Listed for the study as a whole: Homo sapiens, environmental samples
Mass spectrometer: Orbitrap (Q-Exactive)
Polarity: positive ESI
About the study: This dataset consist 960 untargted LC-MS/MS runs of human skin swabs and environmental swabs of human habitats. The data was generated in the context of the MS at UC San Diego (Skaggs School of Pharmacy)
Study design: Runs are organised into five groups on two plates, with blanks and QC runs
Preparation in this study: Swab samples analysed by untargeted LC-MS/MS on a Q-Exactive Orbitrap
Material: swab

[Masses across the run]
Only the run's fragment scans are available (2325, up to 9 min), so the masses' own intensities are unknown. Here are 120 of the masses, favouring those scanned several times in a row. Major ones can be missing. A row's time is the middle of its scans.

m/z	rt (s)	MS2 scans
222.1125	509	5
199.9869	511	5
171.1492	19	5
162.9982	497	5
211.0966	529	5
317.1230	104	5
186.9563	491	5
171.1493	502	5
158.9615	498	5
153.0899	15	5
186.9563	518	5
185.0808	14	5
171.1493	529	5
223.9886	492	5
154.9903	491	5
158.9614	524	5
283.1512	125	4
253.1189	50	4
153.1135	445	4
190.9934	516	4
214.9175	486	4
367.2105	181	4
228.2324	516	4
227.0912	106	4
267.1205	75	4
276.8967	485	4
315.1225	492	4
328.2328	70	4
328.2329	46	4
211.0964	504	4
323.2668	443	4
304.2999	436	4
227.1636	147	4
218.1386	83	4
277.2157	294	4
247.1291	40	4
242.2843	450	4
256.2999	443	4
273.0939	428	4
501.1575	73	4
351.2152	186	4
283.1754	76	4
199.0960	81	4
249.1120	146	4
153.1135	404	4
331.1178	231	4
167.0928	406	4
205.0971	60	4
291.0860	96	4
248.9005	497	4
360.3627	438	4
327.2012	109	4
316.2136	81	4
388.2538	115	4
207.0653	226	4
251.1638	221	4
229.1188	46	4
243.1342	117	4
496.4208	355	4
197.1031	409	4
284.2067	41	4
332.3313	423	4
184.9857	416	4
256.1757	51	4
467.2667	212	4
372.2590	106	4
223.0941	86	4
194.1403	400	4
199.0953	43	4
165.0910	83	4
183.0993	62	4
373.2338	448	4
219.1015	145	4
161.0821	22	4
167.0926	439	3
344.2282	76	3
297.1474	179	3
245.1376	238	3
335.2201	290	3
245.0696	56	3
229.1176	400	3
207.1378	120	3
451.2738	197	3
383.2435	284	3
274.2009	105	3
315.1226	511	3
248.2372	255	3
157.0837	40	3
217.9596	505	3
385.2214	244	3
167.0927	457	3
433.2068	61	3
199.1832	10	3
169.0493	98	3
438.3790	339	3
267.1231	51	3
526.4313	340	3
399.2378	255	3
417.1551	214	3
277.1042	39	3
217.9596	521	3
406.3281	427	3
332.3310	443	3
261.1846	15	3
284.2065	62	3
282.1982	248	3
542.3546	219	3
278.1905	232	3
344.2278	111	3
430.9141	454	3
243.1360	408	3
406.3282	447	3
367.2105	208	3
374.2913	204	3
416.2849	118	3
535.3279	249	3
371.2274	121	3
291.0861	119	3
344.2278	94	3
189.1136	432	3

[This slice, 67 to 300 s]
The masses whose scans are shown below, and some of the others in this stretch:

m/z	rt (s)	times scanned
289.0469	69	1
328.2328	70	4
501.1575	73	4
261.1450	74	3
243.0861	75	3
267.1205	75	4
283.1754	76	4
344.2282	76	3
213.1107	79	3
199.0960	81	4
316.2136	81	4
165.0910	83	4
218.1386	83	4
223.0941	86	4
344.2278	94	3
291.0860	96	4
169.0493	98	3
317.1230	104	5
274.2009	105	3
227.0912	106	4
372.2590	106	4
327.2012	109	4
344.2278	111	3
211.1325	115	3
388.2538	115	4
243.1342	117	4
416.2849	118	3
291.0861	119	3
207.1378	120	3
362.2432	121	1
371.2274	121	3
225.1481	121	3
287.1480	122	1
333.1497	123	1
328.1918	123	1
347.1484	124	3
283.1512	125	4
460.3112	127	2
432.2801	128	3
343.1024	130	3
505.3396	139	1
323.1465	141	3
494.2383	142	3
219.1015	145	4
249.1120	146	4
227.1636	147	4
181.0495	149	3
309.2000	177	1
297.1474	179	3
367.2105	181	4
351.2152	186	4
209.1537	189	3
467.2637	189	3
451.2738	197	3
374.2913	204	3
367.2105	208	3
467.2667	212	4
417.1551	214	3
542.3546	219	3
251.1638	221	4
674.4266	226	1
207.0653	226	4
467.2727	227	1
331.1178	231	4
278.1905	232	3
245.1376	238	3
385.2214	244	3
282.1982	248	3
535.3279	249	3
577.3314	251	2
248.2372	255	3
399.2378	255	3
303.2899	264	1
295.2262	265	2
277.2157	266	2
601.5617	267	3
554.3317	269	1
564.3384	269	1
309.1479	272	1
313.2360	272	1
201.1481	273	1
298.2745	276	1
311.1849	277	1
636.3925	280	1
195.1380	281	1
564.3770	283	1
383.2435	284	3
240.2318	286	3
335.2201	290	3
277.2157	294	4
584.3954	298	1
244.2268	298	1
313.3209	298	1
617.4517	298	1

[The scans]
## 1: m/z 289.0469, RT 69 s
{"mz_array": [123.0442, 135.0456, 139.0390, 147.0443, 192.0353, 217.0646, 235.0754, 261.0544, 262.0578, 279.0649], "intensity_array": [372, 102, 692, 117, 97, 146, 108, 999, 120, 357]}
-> Small ions: 139.0390 C7H7O3+, 123.0442 C7H7O2+.

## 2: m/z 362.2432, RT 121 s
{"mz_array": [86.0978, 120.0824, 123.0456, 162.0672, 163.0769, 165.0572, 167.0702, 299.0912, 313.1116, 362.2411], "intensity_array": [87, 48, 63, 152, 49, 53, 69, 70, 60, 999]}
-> Not annotated.

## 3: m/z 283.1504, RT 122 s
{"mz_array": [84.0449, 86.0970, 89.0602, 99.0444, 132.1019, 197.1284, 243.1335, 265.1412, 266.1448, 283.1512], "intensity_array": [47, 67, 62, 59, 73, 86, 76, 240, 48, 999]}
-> Losses from the precursor: H2O to 265.1412. Small ions: 132.1019 C6H14NO2+, 99.0444 C5H7O2+, 89.0602 C4H9O2+, 86.0970 C5H12N+. Often a marker: 89.0602 (polyethylene glycol unit), 86.0970 (leucine or isoleucine immonium); isomers are possible.

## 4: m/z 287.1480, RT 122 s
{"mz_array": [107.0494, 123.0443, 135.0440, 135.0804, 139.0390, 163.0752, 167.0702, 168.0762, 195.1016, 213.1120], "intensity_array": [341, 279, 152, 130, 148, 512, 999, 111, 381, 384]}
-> C14H23O6+; most likely C14H22O6 as [M+H]+. No structure assigned.
Peaks:
- 107.0494 C7H7O+
- 123.0443 C7H7O2+
- 135.0440 C8H7O2+
- 135.0804 C9H11O+
- 139.0390 C7H7O3+
- 167.0702 C9H11O3+
- 195.1016 C11H15O3+
- 213.1120 C11H17O4+
Chance of each structure for C14H22O6 [M+H]+:
- COc1cc(CCCO)cc(OC)c1OC(CO)CO (14%)
- other (86%)

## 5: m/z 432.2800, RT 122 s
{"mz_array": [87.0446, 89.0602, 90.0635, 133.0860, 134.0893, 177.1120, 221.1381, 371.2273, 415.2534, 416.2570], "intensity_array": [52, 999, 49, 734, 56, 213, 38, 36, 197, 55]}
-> [M+NH4]+ of C18H38O10, probably Nonaethylene glycol, OCCOCCOCCOCCOCCOCCOCCOCCOCCO.
Peaks:
- 87.0446 C4H7O2+
- 89.0602 C4H9O2+ (*CCOCCO)
- 133.0860 C6H13O3+ (*CCOCCOCCO)
- 177.1120 C8H17O4+ (*CCOCCOCCOCCO)
- 415.2534 C18H39O10+
Chance of each structure for C18H38O10 [M+NH4]+:
- Nonaethylene glycol, OCCOCCOCCOCCOCCOCCOCCOCCOCCO (88%)
- other (12%)

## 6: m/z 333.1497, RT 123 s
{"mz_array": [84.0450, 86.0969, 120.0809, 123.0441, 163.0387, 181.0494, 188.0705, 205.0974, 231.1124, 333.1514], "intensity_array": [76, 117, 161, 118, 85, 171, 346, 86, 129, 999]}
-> Small ions: 123.0441 C7H7O2+, 120.0809 C8H10N+, 86.0969 C5H12N+, 84.0450 C4H6NO+. Often a marker: 120.0809 (phenylalanine immonium), 86.0969 (leucine or isoleucine immonium), 84.0450 (glutamate or glutamine fragment); isomers are possible.

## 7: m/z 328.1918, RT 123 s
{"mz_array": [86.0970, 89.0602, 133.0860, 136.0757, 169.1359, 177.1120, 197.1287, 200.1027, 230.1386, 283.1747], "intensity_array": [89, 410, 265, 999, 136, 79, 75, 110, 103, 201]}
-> Tentative composition C20H26NO3+. The call may need more than this one scan.
Peaks:
- 86.0970 C5H12N+
- 136.0757 C8H10NO+

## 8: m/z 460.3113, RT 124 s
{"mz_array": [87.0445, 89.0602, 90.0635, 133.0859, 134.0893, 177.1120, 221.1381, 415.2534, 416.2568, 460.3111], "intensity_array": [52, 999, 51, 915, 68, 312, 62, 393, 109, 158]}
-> [M+NH4]+ of C20H42O10; best candidate, uncertain: PEG-10EO, CCOCCOCCOCCOCCOCCOCCOCCOCCOCCO.
Peaks:
- 87.0445 C4H7O2+
- 89.0602 C4H9O2+
- 133.0859 C6H13O3+
- 177.1120 C8H17O4+
- 221.1381 C10H21O5+
- 415.2534 C18H39O10+
- 460.3111 precursor
Chance of each structure for C20H42O10 [M+NH4]+:
- PEG-10EO, CCOCCOCCOCCOCCOCCOCCOCCOCCOCCO (55%)
- other (45%)

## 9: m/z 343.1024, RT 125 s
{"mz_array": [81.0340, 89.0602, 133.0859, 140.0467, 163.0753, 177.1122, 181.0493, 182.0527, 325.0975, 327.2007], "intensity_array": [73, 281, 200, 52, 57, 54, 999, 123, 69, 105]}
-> [M+H-H2O]+ of C15H20O10; a weak lead is COc1cc(C(=O)OCC2OC(O)C(O)C(O)C2O)cc(OC)c1O or something close to it.
Peaks:
- 81.0340 C5H5O+
- 89.0602 C4H9O2+
- 133.0859 C6H13O3+
- 163.0753 C10H11O2+
- 181.0493 C9H9O4+
Chance of each structure for C15H20O10 [M+H-H2O]+:
- COc1cc(C(=O)OCC2OC(O)C(O)C(O)C2O)cc(OC)c1O (38%)
- Benzoic acid + 1O, 2MeO, O-Hex, COc1cc(C(=O)OC2OC(CO)C(O)C(O)C2O)cc(OC)c1O (9%)
- other (53%)

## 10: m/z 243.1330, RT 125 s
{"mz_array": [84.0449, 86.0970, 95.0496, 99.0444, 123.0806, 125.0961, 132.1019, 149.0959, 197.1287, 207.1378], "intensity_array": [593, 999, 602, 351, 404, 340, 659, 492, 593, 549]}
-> C11H19N2O4+; most likely C11H18N2O4 as [M+H]+. No structure assigned.
Peaks:
- 84.0449 C4H6NO+
- 86.0970 C5H12N+
- 95.0496 C6H7O+
- 99.0444 C5H7O2+
- 123.0806 C8H11O+
- 125.0961 C8H13O+
- 132.1019 C6H14NO2+
- 149.0959 C10H13O+
- 197.1287 C10H17N2O2+
Chance of each structure for C11H18N2O4 [M+H]+:
- Pyroglutamylleucine, CC(C)CC(NC(=O)C1CCC(=O)N1)C(=O)O (13%)
- CC(C)CC1NC(=O)C(CCC(=O)O)NC1=O (3%)
- other (84%)

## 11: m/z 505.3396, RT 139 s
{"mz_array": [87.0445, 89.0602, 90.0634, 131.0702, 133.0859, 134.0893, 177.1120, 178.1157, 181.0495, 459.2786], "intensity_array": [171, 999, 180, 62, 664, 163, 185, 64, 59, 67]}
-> Small ions: 133.0859 C6H13O3+, 131.0702 C6H11O3+, 89.0602 C4H9O2+, 87.0445 C4H7O2+. Often a marker: 133.0859 (polyethylene glycol unit), 89.0602 (polyethylene glycol unit); isomers are possible.

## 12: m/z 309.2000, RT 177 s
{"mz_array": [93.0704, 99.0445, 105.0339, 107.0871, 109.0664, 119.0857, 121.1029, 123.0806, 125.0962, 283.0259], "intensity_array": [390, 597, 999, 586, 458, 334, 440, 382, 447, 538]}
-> Small ions: 125.0962 C8H13O+, 123.0806 C8H11O+, 119.0857 C9H11+, 99.0445 C5H7O2+, 93.0704 C7H9+.

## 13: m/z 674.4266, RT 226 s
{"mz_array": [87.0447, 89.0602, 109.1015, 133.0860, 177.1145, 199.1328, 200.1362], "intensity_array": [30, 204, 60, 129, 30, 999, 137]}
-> Small ions: 133.0860 C6H13O3+, 109.1015 C8H13+, 89.0602 C4H9O2+. Often a marker: 89.0602 (polyethylene glycol unit); isomers are possible.

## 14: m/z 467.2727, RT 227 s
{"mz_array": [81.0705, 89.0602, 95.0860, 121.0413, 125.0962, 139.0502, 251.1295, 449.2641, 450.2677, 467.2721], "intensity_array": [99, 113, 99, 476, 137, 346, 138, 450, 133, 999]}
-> Small ions: 139.0502 C6H7N2O2+, 125.0962 C8H13O+, 95.0860 C7H11+, 89.0602 C4H9O2+, 81.0705 C6H9+. Often a marker: 89.0602 (polyethylene glycol unit); isomers are possible.

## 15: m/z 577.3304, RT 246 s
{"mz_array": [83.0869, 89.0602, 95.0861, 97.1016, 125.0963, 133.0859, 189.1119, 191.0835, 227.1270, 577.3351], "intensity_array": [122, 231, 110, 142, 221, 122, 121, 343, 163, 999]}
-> Small ions: 133.0859 C6H13O3+, 125.0963 C8H13O+, 97.1016 C7H13+, 95.0861 C7H11+, 89.0602 C4H9O2+. Often a marker: 133.0859 (polyethylene glycol unit), 89.0602 (polyethylene glycol unit); isomers are possible.

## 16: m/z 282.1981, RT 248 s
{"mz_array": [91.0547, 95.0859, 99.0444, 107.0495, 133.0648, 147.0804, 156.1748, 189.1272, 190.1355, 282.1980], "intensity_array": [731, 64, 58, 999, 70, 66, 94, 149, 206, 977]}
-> Small ions: 156.1748 C10H22N+, 95.0859 C7H11+, 91.0547 C7H7+. Often a marker: 91.0547 (benzyl or tropylium); isomers are possible.

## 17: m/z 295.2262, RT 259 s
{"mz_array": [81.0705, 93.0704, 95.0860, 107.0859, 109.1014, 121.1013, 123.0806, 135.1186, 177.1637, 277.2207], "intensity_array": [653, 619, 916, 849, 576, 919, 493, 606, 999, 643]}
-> Ion formula C18H31O3+; adduct and structure open.
Peaks:
- 81.0705 C6H9+
- 93.0704 C7H9+
- 95.0860 C7H11+
- 107.0859 C8H11+
- 109.1014 C8H13+
- 121.1013 C9H13+
- 123.0806 C8H11O+
- 177.1637 C13H21+

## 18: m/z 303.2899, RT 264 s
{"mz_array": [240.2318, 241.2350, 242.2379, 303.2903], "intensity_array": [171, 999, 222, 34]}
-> Tentative composition C17H37N2O2+. What was isolated is the M+2 isotope of that ion.

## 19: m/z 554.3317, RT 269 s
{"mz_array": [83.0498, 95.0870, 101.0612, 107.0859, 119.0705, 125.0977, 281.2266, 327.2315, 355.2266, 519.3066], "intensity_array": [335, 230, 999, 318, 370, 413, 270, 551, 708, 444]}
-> Small ions: 119.0705 C5H11O3+, 107.0859 C8H11+, 83.0498 C5H7O+.

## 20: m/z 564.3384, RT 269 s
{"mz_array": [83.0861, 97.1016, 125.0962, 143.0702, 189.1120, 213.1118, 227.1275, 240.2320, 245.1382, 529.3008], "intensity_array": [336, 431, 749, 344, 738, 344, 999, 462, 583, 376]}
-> Ion formula C27H50NO11+; adduct and structure open.
Peaks:
- 83.0861 C6H11+
- 97.1016 C7H13+
- 125.0962 C8H13O+
- 143.0702 C7H11O3+
- 189.1120 C9H17O4+
- 213.1118 C11H17O4+
- 227.1275 C12H19O4+
- 240.2320 C15H30NO+
- 245.1382 C12H21O5+
- 529.3008 C27H45O10+

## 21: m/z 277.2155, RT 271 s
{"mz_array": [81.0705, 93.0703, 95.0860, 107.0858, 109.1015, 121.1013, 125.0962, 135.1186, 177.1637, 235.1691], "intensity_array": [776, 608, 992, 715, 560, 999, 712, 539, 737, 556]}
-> Ion formula C18H29O2+; adduct and structure open.
Peaks:
- 81.0705 C6H9+
- 93.0703 C7H9+
- 95.0860 C7H11+
- 107.0858 C8H11+
- 109.1015 C8H13+
- 121.1013 C9H13+
- 125.0962 C8H13O+
- 177.1637 C13H21+
- 235.1691 C15H23O2+

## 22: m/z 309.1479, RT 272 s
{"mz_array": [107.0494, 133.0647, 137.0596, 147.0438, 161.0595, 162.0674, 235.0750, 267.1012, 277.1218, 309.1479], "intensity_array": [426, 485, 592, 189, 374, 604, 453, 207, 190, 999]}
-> Ion formula C20H21O3+; adduct and structure open.
Peaks:
- 107.0494 C7H7O+
- 133.0647 C9H9O+
- 137.0596 C8H9O2+
- 147.0438 C9H7O2+
- 161.0595 C10H9O2+
- 162.0674 C10H10O2+•
- 235.0750 C16H11O2+
- 267.1012 C17H15O3+
- 277.1218 C19H17O2+
- 309.1479 precursor

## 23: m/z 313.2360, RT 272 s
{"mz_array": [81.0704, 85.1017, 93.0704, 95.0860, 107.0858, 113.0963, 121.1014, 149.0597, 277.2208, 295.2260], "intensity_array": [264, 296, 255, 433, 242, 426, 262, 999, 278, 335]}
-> Ion formula C18H33O4+; adduct and structure open.
Peaks:
- 81.0704 C6H9+
- 85.1017 C6H13+
- 93.0704 C7H9+
- 95.0860 C7H11+
- 107.0858 C8H11+
- 113.0963 C7H13O+
- 121.1014 C9H13+
- 149.0597 C9H9O2+
- 295.2260 C18H31O3+

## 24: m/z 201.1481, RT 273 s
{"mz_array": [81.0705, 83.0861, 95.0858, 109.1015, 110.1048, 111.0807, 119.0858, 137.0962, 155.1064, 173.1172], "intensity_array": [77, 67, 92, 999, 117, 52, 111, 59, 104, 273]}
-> C11H21O3+; most likely C11H20O3 as [M+H]+. No structure assigned.
Peaks:
- 81.0705 C6H9+
- 83.0861 C6H11+
- 95.0858 C7H11+
- 109.1015 C8H13+
- 111.0807 C7H11O+
- 119.0858 C9H11+
- 137.0962 C9H13O+
- 155.1064 C9H15O2+
- 173.1172 C9H17O3+
Chance of each structure for C11H20O3 [M+H]+:
- Ethyl 9-oxononanoate, CCOC(=O)CCCCCCCC=O (27%)
- other (73%)

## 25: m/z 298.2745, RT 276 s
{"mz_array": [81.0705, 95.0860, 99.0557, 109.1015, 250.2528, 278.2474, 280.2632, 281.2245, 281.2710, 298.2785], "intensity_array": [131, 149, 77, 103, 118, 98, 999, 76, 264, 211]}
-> Ion formula C18H36NO2+; adduct and structure open.
Peaks:
- 81.0705 C6H9+
- 95.0860 C7H11+
- 109.1015 C8H13+
- 250.2528 C17H32N+
- 280.2632 C18H34NO+

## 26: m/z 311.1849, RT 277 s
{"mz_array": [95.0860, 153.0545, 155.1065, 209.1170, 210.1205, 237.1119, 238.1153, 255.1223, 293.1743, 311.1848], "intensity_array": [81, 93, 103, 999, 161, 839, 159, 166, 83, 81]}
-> Tentative composition C17H27O5+.
Peaks:
- 95.0860 C7H11+
- 153.0545 C8H9O3+
- 155.1065 C9H15O2+
- 209.1170 C12H17O3+
- 237.1119 C13H17O4+
- 255.1223 C13H19O5+
- 293.1743 C17H25O4+
- 311.1848 precursor

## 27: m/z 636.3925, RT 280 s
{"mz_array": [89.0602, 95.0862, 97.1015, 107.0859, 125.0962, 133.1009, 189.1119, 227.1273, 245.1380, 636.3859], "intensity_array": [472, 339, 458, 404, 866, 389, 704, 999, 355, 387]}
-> Ion formula C31H58NO12+; adduct and structure open.
Peaks:
- 89.0602 C4H9O2+
- 95.0862 C7H11+
- 97.1015 C7H13+
- 107.0859 C8H11+
- 125.0962 C8H13O+
- 133.1009 C10H13+
- 189.1119 C9H17O4+
- 227.1273 C12H19O4+
- 245.1380 C12H21O5+

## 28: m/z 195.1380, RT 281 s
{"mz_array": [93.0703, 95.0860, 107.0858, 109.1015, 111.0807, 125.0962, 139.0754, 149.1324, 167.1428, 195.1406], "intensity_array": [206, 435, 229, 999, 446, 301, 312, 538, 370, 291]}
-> C12H19O2+; most likely C12H18O2 as [M+H]+. No structure assigned.
Peaks:
- 93.0703 C7H9+
- 95.0860 C7H11+
- 107.0858 C8H11+
- 109.1015 C8H13+
- 111.0807 C7H11O+
- 125.0962 C8H13O+
- 139.0754 C8H11O2+
- 149.1324 C11H17+
- 167.1428 C11H19O+

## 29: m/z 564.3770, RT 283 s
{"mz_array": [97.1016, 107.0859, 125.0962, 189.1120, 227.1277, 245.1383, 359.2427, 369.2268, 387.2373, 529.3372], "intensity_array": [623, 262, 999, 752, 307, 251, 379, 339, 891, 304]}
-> C28H54NO10+; most likely C28H50O10 as [M+NH4]+. No structure assigned.
Peaks:
- 97.1016 C7H13+
- 107.0859 C8H11+
- 125.0962 C8H13O+
- 189.1120 C9H17O4+
- 227.1277 C12H19O4+
- 245.1383 C12H21O5+
- 359.2427 C19H35O6+
- 387.2373 C20H35O7+
- 529.3372 C28H49O9+

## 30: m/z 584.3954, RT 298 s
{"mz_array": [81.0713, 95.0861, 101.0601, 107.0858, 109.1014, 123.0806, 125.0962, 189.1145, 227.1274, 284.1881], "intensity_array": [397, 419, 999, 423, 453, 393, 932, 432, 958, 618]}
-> Small ions: 125.0962 C8H13O+, 123.0806 C8H11O+, 109.1014 C8H13+, 107.0858 C8H11+, 101.0601 C5H9O2+, 95.0861 C7H11+.

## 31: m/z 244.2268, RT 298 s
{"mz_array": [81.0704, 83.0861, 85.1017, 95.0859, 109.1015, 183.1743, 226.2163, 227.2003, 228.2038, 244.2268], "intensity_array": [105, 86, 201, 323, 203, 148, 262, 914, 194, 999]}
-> [M+H]+ of C14H29NO2; a weak lead is N-lauroylethanolamine, CCCCCCCCCCCC(=O)NCCO or something close to it.
Peaks:
- 81.0704 C6H9+
- 83.0861 C6H11+
- 85.1017 C6H13+
- 95.0859 C7H11+
- 109.1015 C8H13+
- 183.1743 C12H23O+
- 226.2163 C14H28NO+
- 227.2003 C14H27O2+
- 244.2268 precursor

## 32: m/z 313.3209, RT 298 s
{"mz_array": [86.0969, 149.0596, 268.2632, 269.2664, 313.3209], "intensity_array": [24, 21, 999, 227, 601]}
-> [M+H]+ of C19H40N2O; probably N-[3-(dimethylamino)propyl]tetradecanamide, CCCCCCCCCCCCCC(=O)NCCCN(C)C or a near isomer. Class: Fatty Acyls.
Peaks:
- 268.2632 C17H34NO+
- 313.3209 precursor

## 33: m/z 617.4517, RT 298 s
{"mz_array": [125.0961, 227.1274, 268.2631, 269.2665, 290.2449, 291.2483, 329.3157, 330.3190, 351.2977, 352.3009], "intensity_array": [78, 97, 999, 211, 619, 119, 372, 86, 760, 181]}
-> Small ions: 125.0961 C8H13O+.

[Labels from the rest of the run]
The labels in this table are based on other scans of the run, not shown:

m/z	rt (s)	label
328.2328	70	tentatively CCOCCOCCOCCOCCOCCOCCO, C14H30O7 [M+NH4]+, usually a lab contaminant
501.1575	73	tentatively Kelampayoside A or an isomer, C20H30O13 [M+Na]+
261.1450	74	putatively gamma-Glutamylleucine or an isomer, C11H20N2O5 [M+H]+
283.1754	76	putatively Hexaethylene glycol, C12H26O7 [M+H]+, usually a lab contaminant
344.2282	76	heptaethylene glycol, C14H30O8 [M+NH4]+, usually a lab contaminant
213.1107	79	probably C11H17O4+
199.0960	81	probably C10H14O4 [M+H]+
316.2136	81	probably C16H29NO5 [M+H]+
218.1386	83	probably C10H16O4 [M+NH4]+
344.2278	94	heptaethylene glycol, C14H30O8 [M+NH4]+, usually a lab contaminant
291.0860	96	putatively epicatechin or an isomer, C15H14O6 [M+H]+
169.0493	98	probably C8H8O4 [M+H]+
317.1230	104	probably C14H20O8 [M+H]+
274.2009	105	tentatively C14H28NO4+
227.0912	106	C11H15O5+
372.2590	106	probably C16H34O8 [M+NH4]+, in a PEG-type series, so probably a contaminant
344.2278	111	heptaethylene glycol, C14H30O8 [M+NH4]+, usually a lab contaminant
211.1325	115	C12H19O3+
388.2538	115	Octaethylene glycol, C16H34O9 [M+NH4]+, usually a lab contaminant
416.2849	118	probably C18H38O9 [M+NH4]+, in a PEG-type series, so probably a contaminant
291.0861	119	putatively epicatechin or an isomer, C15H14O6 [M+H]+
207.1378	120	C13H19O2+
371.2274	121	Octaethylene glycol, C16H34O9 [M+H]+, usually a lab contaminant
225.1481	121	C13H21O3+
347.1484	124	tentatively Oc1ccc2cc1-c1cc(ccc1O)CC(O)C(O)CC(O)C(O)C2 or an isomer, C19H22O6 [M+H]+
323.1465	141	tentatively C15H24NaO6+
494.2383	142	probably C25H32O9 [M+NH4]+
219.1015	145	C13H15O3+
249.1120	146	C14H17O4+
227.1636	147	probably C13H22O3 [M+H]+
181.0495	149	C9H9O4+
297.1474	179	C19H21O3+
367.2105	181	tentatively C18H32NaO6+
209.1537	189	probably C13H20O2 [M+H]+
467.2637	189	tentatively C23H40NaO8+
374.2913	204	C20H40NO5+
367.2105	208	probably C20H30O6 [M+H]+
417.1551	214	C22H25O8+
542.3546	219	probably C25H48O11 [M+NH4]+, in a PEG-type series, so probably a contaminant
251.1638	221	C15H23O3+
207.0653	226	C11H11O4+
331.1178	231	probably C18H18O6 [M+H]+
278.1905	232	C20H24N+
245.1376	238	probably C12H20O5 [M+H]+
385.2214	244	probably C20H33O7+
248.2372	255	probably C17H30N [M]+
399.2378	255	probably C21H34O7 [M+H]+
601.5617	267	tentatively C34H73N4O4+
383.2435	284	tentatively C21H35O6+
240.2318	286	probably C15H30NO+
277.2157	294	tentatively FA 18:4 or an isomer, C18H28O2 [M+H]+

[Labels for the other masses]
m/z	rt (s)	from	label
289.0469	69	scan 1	unknown
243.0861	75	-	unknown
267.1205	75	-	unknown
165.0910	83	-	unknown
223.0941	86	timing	probably [M+Na]+ of the molecule that gives 218.1386 (C10H16O4)
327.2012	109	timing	probably [M+H]+ of the molecule that gives 344.2278 (heptaethylene glycol), usually a lab contaminant
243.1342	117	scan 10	probably C11H18N2O4 [M+H]+
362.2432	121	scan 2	unknown
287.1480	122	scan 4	probably C14H22O6 [M+H]+
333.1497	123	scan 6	unknown
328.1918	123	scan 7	tentatively C20H26NO3+
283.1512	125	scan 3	unknown
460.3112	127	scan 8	tentatively PEG-10EO, C20H42O10 [M+NH4]+, usually a lab contaminant
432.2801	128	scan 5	likely Nonaethylene glycol, C18H38O10 [M+NH4]+, usually a lab contaminant
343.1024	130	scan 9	tentatively COc1cc(C(=O)OCC2OC(O)C(O)C(O)C2O)cc(OC)c1O or an isomer, C15H20O10 [M+H-H2O]+
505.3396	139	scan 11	unknown
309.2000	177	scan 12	unknown
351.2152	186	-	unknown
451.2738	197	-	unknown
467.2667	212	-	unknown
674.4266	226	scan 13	unknown
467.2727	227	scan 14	unknown
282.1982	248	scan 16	unknown
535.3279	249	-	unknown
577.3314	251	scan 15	unknown
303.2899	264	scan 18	perhaps an isotope peak of C17H37N2O2+
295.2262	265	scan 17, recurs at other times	C18H31O3+ (perhaps background, or a peak's tail)
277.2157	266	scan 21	C18H29O2+
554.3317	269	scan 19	unknown
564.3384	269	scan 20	C27H50NO11+
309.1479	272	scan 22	C20H21O3+
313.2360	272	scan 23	C18H33O4+
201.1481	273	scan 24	probably C11H20O3 [M+H]+
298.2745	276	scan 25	C18H36NO2+
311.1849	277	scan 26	tentatively C17H27O5+
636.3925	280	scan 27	C31H58NO12+
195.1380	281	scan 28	probably C12H18O2 [M+H]+
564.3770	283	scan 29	probably C28H50O10 [M+NH4]+
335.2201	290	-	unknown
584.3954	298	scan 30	unknown
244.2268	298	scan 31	tentatively N-lauroylethanolamine or an isomer, C14H29NO2 [M+H]+
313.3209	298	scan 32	likely N-[3-(dimethylamino)propyl]tetradecanamide or an isomer, C19H40N2O [M+H]+, usually a lab contaminant
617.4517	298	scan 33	unknown

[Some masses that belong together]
- At 83 s, 2 masses probably come from one molecule, C10H16O4: 218.1386 [M+NH4]+ and 223.0941 [M+Na]+.
- At 111 s, 2 masses probably come from one molecule, heptaethylene glycol (C14H30O8), usually a lab contaminant: 344.2278 [M+NH4]+ and 327.2012 [M+H]+.